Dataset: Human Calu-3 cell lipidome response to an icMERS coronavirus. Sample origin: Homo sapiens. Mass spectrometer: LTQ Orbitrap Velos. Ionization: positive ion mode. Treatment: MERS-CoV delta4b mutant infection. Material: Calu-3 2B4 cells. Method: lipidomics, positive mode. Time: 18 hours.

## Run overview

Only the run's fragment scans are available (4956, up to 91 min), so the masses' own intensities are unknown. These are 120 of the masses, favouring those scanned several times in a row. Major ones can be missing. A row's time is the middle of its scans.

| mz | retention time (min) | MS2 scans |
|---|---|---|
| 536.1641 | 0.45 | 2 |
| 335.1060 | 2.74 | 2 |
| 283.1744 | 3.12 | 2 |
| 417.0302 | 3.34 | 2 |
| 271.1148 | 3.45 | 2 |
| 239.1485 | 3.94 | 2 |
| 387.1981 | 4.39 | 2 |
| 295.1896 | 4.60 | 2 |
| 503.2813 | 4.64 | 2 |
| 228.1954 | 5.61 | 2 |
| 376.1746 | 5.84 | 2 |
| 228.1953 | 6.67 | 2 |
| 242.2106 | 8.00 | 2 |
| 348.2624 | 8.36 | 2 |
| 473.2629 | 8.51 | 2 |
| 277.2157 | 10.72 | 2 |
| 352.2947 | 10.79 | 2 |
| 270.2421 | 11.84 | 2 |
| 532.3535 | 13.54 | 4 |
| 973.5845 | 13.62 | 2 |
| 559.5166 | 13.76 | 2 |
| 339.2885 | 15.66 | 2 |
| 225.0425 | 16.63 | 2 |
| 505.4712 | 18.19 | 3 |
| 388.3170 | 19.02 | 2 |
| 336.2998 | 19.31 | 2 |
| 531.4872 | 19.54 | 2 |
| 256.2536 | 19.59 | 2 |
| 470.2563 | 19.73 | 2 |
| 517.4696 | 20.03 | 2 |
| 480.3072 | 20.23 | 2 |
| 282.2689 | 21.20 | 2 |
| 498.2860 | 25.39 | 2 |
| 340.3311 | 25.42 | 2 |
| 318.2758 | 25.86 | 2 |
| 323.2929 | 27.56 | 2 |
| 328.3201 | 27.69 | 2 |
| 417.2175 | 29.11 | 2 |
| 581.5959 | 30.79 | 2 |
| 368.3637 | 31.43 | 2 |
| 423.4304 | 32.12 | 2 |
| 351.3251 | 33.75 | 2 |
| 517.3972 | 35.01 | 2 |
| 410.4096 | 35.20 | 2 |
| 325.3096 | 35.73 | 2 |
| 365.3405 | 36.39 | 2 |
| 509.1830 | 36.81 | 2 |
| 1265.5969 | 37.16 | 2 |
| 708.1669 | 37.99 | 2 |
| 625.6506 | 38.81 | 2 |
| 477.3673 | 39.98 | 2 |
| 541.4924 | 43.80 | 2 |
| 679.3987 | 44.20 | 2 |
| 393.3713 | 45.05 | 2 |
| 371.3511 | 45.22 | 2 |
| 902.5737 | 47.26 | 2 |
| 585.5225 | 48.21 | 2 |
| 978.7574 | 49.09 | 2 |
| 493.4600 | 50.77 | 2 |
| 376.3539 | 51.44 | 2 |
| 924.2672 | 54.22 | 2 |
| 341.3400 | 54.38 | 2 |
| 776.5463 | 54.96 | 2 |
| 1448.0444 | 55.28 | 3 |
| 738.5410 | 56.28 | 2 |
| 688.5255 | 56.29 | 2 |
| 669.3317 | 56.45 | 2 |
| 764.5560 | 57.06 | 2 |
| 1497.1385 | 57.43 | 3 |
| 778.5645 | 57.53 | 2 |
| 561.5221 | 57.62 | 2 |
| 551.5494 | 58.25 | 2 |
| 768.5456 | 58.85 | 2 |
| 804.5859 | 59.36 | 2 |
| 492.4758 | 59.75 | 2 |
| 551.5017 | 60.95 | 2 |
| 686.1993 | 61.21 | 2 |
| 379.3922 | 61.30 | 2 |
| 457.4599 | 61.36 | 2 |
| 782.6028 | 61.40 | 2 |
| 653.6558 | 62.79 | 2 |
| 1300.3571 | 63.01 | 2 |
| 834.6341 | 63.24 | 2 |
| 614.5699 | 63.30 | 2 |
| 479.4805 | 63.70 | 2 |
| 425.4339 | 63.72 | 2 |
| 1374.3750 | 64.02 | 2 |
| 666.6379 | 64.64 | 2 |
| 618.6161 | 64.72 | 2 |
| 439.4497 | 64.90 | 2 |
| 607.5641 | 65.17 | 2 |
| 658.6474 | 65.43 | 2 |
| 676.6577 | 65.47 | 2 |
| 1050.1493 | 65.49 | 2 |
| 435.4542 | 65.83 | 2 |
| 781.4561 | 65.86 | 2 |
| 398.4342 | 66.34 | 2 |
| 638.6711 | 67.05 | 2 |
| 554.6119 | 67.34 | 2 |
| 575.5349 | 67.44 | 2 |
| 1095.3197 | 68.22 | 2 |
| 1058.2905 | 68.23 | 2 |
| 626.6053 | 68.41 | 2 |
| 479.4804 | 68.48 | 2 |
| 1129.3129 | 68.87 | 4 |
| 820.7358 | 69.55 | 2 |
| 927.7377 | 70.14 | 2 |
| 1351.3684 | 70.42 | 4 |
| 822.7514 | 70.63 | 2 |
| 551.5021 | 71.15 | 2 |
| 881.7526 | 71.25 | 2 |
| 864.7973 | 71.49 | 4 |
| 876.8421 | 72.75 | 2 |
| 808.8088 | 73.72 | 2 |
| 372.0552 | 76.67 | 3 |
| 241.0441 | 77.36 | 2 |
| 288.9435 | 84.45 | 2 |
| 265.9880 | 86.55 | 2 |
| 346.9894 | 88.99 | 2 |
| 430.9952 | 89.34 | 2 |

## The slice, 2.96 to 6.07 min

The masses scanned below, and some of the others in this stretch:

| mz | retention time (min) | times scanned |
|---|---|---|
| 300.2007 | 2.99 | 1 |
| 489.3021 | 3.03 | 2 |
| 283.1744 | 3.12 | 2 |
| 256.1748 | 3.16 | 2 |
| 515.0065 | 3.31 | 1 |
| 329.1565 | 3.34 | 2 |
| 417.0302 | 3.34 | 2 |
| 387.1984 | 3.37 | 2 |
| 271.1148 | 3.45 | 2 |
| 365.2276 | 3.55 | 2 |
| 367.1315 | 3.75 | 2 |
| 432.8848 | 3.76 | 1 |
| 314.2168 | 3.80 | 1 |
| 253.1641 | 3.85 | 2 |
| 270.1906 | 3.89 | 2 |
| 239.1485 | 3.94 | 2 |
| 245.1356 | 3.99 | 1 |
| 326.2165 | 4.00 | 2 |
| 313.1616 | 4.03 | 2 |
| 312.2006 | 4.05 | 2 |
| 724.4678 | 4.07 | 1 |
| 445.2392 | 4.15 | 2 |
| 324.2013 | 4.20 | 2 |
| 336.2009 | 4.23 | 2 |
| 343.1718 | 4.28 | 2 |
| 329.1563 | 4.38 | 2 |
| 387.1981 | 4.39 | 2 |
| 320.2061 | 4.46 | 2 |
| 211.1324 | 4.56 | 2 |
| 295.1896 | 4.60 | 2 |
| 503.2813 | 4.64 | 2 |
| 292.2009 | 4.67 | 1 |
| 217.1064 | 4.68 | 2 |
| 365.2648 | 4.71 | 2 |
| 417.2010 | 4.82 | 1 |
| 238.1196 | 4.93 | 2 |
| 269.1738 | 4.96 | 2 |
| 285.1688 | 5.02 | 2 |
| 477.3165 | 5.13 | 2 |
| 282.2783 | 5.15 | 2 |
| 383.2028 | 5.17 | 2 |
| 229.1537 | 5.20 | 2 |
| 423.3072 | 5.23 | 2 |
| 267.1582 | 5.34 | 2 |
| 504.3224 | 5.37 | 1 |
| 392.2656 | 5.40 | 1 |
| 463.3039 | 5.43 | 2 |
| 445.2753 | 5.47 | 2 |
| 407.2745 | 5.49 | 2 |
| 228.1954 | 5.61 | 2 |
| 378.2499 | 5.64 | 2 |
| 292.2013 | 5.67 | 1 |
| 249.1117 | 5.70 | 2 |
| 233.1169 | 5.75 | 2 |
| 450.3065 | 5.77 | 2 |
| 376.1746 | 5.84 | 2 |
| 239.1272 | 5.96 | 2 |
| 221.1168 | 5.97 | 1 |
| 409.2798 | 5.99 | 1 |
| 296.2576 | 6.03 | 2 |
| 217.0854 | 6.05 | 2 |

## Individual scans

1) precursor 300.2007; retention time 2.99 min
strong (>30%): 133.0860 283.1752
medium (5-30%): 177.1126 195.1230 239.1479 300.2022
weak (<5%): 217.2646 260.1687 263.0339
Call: C12H26O7, seen as [M+NH4]+; assigned to Hexaethylene glycol, OCCOCCOCCOCCOCCOCCO. Class: Organooxygen compounds.
Chance of each structure for C12H26O7 [M+NH4]+: Hexaethylene glycol, OCCOCCOCCOCCOCCOCCO, p=0.98; other, p=0.02
Peak assignments: 133.0860 C6H13O3+ (*CCOCCOCCO); 195.1230 C8H19O5+ (*OCCOCCOCCOCCO); 283.1752 C12H27O7+; 300.2022 precursor

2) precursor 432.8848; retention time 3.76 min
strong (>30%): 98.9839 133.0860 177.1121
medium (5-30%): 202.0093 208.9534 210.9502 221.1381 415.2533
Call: Likely inorganic or metal-containing ion. This scan alone may not settle the call.

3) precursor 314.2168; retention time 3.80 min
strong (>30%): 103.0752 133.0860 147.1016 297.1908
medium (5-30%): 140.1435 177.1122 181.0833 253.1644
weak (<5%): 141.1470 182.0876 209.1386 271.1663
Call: The ion is C13H32NO7+.
Peak assignments: 103.0752 C5H11O2+; 133.0860 C6H13O3+; 147.1016 C7H15O3+; 209.1386 C9H21O5+; 253.1644 C11H25O6+; 297.1908 C13H29O7+

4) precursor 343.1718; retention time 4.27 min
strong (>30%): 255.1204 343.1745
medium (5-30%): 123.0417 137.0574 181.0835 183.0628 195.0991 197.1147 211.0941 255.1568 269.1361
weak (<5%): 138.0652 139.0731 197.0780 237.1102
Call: Neutral losses: C6H10O4 to 197.1147. Formula candidates: C15H28NaO7+, score 0.09. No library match.

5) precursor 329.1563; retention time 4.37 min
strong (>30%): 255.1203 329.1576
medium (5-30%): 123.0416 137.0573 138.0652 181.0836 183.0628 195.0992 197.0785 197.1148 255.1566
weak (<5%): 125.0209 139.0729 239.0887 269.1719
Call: Neutral losses: C2H2O3 to 255.1566, C5H8O4 to 197.1148. Formula candidates: C14H26NaO7+, score 0.15. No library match.

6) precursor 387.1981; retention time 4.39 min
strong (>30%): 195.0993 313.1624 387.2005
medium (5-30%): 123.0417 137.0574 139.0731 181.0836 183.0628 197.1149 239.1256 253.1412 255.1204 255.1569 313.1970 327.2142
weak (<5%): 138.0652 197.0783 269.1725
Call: Likely formula C17H32O8 ([M+Na]+, ion C17H32NaO8+).
Peak assignments: 123.0417 C5H8NaO2+; 137.0574 C6H10NaO2+; 139.0731 C6H12NaO2+; 181.0836 C8H14NaO3+; 183.0628 C7H12NaO4+; 195.0993 C9H16NaO3+; 197.0783 C8H14NaO4+; 197.1149 C9H18NaO3+; 239.1256 C11H20NaO4+; 253.1412 C12H22NaO4+; 255.1204 C11H20NaO5+; 255.1569 C12H24NaO4+; 269.1725 C13H26NaO4+; 313.1624 C14H26NaO6+; 387.2005 precursor

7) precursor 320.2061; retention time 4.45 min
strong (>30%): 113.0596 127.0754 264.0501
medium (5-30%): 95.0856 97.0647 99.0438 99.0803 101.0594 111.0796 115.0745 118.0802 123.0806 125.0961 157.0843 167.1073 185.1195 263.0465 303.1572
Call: Likely formula C15H26O6 ([M+NH4]+, ion C15H30NO6+).
Peak assignments: 95.0856 C7H11+; 97.0647 C6H9O+; 99.0438 C5H7O2+; 99.0803 C6H11O+; 101.0594 C5H9O2+; 111.0796 C7H11O+; 113.0596 C6H9O2+; 115.0745 C6H11O2+; 123.0806 C8H11O+; 125.0961 C8H13O+; 127.0754 C7H11O2+; 167.1073 C10H15O2+

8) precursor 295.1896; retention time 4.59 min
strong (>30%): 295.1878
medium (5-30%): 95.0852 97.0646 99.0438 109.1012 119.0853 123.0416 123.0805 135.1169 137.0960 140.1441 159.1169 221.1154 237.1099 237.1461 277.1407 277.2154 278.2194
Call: Ion formula probably C17H27O4+. This scan alone may not settle the call.
Peak assignments: 95.0852 C7H11+; 97.0646 C6H9O+; 99.0438 C5H7O2+; 109.1012 C8H13+; 119.0853 C9H11+; 123.0805 C8H11O+; 135.1169 C10H15+; 137.0960 C9H13O+; 159.1169 C12H15+; 295.1878 precursor

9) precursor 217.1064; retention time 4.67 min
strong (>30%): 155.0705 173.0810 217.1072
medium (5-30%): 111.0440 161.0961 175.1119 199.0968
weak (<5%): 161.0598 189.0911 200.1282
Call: Ion formula probably C10H17O5+. This spectrum alone may not be enough to confirm it.
Chance of each structure: Lactone G (AA-DEG), O=C1CCCCC(=O)OCCOCCO1 as [M+H]+, p=0.27; bis(2-hydroxyethyl) hexanedioate, O=C(CCCCC(=O)OCCO)OCCO as [M+H-H2O]+, p=0.11; other, p=0.62
Peak assignments: 111.0440 C6H7O2+; 155.0705 C8H11O3+; 173.0810 C8H13O4+; 199.0968 C10H15O4+; 217.1072 precursor

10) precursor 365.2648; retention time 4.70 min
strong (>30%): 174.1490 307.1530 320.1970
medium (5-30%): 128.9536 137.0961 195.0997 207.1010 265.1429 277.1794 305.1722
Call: Low-mass fragments fit 174.1490 C9H20NO2+, 137.0961 C9H13O+. No formula scored well. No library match.

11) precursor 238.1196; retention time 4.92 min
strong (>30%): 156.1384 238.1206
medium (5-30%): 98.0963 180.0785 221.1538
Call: Low-mass fragments fit 156.1384 C9H18NO+, 98.0963 C6H12N+. Formula candidates: C9H21NO4P+, score 0.30. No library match.

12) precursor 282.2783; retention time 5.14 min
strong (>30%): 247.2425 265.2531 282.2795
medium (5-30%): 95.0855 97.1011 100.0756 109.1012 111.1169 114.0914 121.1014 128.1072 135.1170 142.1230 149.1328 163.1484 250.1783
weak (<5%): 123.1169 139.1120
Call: A weak lead: FA 18:1 amide, C18H35NO, [M+H]+.
Peak assignments: 95.0855 C7H11+; 97.1011 C7H13+; 100.0756 C5H10NO+; 109.1012 C8H13+; 111.1169 C8H15+; 114.0914 C6H12NO+; 121.1014 C9H13+; 123.1169 C9H15+; 128.1072 C7H14NO+; 135.1170 C10H15+; 139.1120 C9H15O+; 142.1230 C8H16NO+; 149.1328 C11H17+; 247.2425 C18H31+; 265.2531 C18H33O+; 282.2795 precursor

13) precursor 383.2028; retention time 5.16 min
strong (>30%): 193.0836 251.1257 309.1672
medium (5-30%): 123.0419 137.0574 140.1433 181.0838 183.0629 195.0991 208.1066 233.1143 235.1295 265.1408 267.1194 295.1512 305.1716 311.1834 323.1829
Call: Likely formula C18H32O7 ([M+Na]+, ion C18H32NaO7+).
Peak assignments: 123.0419 C5H8NaO2+; 137.0574 C6H10NaO2+; 181.0838 C8H14NaO3+; 183.0629 C7H12NaO4+; 193.0836 C9H14NaO3+; 195.0991 C9H16NaO3+; 233.1143 C12H18NaO3+; 251.1257 C12H20NaO4+; 265.1408 C13H22NaO4+; 267.1194 C12H20NaO5+; 295.1512 C14H24NaO5+; 305.1716 C16H26NaO4+; 309.1672 C15H26NaO5+; 311.1834 C15H28NaO5+; 323.1829 C16H28NaO5+

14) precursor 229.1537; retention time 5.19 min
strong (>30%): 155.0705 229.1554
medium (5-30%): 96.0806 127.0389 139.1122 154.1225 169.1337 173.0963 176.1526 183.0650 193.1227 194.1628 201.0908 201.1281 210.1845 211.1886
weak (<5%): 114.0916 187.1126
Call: The ion is C11H21N2O3+. This scan alone may not settle the call.
Peak assignments: 96.0806 C6H10N+; 114.0916 C6H12NO+; 127.0389 C6H7O3+; 139.1122 C9H15O+; 154.1225 C9H16NO+; 155.0705 C8H11O3+; 169.1337 C9H17N2O+; 229.1554 precursor

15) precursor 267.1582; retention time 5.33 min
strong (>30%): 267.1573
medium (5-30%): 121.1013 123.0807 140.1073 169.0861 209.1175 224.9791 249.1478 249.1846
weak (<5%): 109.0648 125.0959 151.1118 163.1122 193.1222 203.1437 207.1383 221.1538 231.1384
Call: Neutral losses: H2O to 249.1478, CH2O2 to 221.1538, CH2O2 + H2O to 203.1437, C6H10O4 to 121.1013. Low-mass fragments fit 163.1122 C11H15O+, 151.1118 C10H15O+, 123.0807 C8H11O+, 121.1013 C9H13+, 109.0648 C7H9O+. No formula scored well. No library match.

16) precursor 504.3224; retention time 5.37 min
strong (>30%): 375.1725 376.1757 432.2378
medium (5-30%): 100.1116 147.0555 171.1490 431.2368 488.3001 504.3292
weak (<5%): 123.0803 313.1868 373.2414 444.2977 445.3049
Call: Ion formula probably C29H47NO4P+. Another ion of the same compound would help confirm this. Much of the strong signal is not assigned to this ion.

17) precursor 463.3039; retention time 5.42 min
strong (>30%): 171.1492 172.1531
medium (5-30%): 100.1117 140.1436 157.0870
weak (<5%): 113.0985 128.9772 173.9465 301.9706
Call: Low-mass fragments fit 171.1492 C9H19N2O+, 140.1436 C9H18N+, 100.1117 C6H14N+. No formula scored well. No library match.

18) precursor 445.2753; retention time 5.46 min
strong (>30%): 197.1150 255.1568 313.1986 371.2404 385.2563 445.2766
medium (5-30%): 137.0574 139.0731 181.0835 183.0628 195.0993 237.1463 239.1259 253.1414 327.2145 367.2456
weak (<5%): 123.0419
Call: Neutral losses: C2H4O2 to 385.2563. No formula scored well. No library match.

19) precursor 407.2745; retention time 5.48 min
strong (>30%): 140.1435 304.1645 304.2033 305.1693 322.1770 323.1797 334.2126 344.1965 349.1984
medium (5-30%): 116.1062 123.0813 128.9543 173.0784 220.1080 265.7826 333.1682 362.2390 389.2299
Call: Low-mass fragments fit 140.1435 C9H18N+, 123.0813 C8H11O+. No formula scored well. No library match.

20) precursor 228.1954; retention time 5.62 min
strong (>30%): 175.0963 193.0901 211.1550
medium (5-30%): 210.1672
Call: The ion is C13H26NO2+. This scan alone may not settle the call. Much of the strong signal is not assigned to this ion.

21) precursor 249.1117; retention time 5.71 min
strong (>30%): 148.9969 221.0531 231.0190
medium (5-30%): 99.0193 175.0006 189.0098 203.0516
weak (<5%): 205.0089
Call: The ion is C14H17O4+. This scan alone may not settle the call. Much of the strong signal is not assigned to this ion.

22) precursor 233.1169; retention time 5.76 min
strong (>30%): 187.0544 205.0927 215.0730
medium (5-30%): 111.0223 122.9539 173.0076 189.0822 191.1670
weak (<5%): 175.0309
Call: The ion is C14H17O3+. This scan alone may not settle the call. Much of the strong signal is not assigned to this ion.

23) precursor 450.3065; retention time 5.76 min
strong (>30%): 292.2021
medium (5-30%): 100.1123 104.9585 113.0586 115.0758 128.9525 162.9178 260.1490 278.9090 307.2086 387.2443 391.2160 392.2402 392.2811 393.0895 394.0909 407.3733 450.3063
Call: Low-mass fragments fit 115.0758 C6H11O2+, 100.1123 C6H14N+. No formula scored well. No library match.

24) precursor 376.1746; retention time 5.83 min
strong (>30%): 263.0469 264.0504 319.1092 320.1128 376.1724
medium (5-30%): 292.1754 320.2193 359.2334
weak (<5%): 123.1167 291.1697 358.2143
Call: Ion formula probably C20H26NO6+. This scan alone may not settle the call.
Peak assignments: 123.1167 C9H15+; 264.0504 C12H10NO6+; 320.1128 C16H18NO6+; 376.1724 precursor

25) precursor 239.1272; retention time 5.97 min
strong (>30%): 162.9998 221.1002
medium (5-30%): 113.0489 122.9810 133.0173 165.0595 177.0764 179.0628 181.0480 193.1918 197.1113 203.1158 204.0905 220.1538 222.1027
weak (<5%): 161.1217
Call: Ion formula probably C13H19O4+. This scan alone may not settle the call. Much of the strong signal is not assigned to this ion.

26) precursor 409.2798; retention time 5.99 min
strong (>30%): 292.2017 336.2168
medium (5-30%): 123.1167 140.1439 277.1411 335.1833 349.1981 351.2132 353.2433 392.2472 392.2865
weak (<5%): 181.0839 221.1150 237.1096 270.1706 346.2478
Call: Low-mass fragments fit 140.1439 C9H18N+, 123.1167 C9H15+. Formula candidates: C21H37N4O4+, score 0.20. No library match.

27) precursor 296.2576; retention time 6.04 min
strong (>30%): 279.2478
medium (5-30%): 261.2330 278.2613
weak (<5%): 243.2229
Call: The ion is C18H34NO2+. This scan alone may not settle the call. Much of the strong signal is not assigned to this ion.

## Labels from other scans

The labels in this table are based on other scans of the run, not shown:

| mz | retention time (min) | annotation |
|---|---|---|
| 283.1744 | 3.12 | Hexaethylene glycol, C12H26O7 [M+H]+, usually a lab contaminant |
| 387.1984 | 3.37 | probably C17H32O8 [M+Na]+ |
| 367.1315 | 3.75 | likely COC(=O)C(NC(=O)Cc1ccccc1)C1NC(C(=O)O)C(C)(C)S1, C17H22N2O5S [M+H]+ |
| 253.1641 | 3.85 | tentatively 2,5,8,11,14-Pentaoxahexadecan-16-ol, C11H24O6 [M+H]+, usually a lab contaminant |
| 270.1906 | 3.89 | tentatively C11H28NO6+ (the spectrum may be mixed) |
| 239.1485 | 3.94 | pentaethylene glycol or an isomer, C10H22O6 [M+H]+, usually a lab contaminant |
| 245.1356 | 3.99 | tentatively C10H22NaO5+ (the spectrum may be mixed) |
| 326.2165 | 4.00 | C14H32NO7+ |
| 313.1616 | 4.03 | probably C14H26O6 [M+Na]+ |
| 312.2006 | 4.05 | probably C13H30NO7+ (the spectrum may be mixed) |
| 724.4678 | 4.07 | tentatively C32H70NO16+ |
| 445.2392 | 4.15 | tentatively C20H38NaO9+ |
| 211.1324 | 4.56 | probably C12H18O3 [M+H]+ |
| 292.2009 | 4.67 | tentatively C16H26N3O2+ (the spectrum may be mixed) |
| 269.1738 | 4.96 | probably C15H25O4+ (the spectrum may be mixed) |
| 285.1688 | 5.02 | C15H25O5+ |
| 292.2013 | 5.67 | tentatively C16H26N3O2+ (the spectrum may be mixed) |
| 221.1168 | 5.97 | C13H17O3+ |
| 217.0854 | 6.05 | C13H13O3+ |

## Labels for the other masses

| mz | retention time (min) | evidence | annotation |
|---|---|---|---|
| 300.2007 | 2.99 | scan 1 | Hexaethylene glycol, C12H26O7 [M+NH4]+, usually a lab contaminant |
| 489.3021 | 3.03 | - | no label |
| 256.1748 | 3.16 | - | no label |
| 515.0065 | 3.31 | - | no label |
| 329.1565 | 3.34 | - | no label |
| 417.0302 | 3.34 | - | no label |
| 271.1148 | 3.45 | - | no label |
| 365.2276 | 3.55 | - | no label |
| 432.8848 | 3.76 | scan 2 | probably an inorganic or metal-containing ion |
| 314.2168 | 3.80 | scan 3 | C13H32NO7+ |
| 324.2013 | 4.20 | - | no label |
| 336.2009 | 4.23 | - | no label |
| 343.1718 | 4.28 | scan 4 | no label |
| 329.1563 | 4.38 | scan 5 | no label |
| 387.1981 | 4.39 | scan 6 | probably C17H32O8 [M+Na]+ |
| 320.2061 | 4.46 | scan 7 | probably C15H26O6 [M+NH4]+ |
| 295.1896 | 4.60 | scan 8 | tentatively C17H27O4+ |
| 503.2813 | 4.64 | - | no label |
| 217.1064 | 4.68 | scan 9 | tentatively C10H17O5+ |
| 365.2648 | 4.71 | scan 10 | no label |
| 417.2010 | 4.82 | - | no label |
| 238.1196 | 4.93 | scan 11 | no label |
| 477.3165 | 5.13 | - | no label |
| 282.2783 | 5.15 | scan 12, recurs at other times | tentatively FA 18:1 amide, C18H35NO [M+H]+, usually a lab contaminant (perhaps background, or a peak's tail) |
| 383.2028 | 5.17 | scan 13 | probably C18H32O7 [M+Na]+ |
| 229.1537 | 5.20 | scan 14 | probably C11H21N2O3+ |
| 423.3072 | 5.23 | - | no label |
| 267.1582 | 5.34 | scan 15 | no label |
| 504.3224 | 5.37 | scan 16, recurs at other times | tentatively C29H47NO4P+ (the spectrum may be mixed) (perhaps background, or a peak's tail) |
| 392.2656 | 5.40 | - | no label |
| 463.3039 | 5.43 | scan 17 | no label |
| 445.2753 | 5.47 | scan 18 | no label |
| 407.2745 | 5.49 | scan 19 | no label |
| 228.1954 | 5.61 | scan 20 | probably C13H26NO2+ (the spectrum may be mixed) |
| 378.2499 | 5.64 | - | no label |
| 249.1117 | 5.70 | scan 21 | probably C14H17O4+ (the spectrum may be mixed) |
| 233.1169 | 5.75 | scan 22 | probably C14H17O3+ (the spectrum may be mixed) |
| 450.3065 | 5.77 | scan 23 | no label |
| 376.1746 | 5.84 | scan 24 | tentatively C20H26NO6+ |
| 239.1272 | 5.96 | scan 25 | tentatively C13H19O4+ (the spectrum may be mixed) |
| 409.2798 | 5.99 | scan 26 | no label |
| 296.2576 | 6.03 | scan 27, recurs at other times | probably C18H34NO2+ (the spectrum may be mixed) (perhaps background, or a peak's tail) |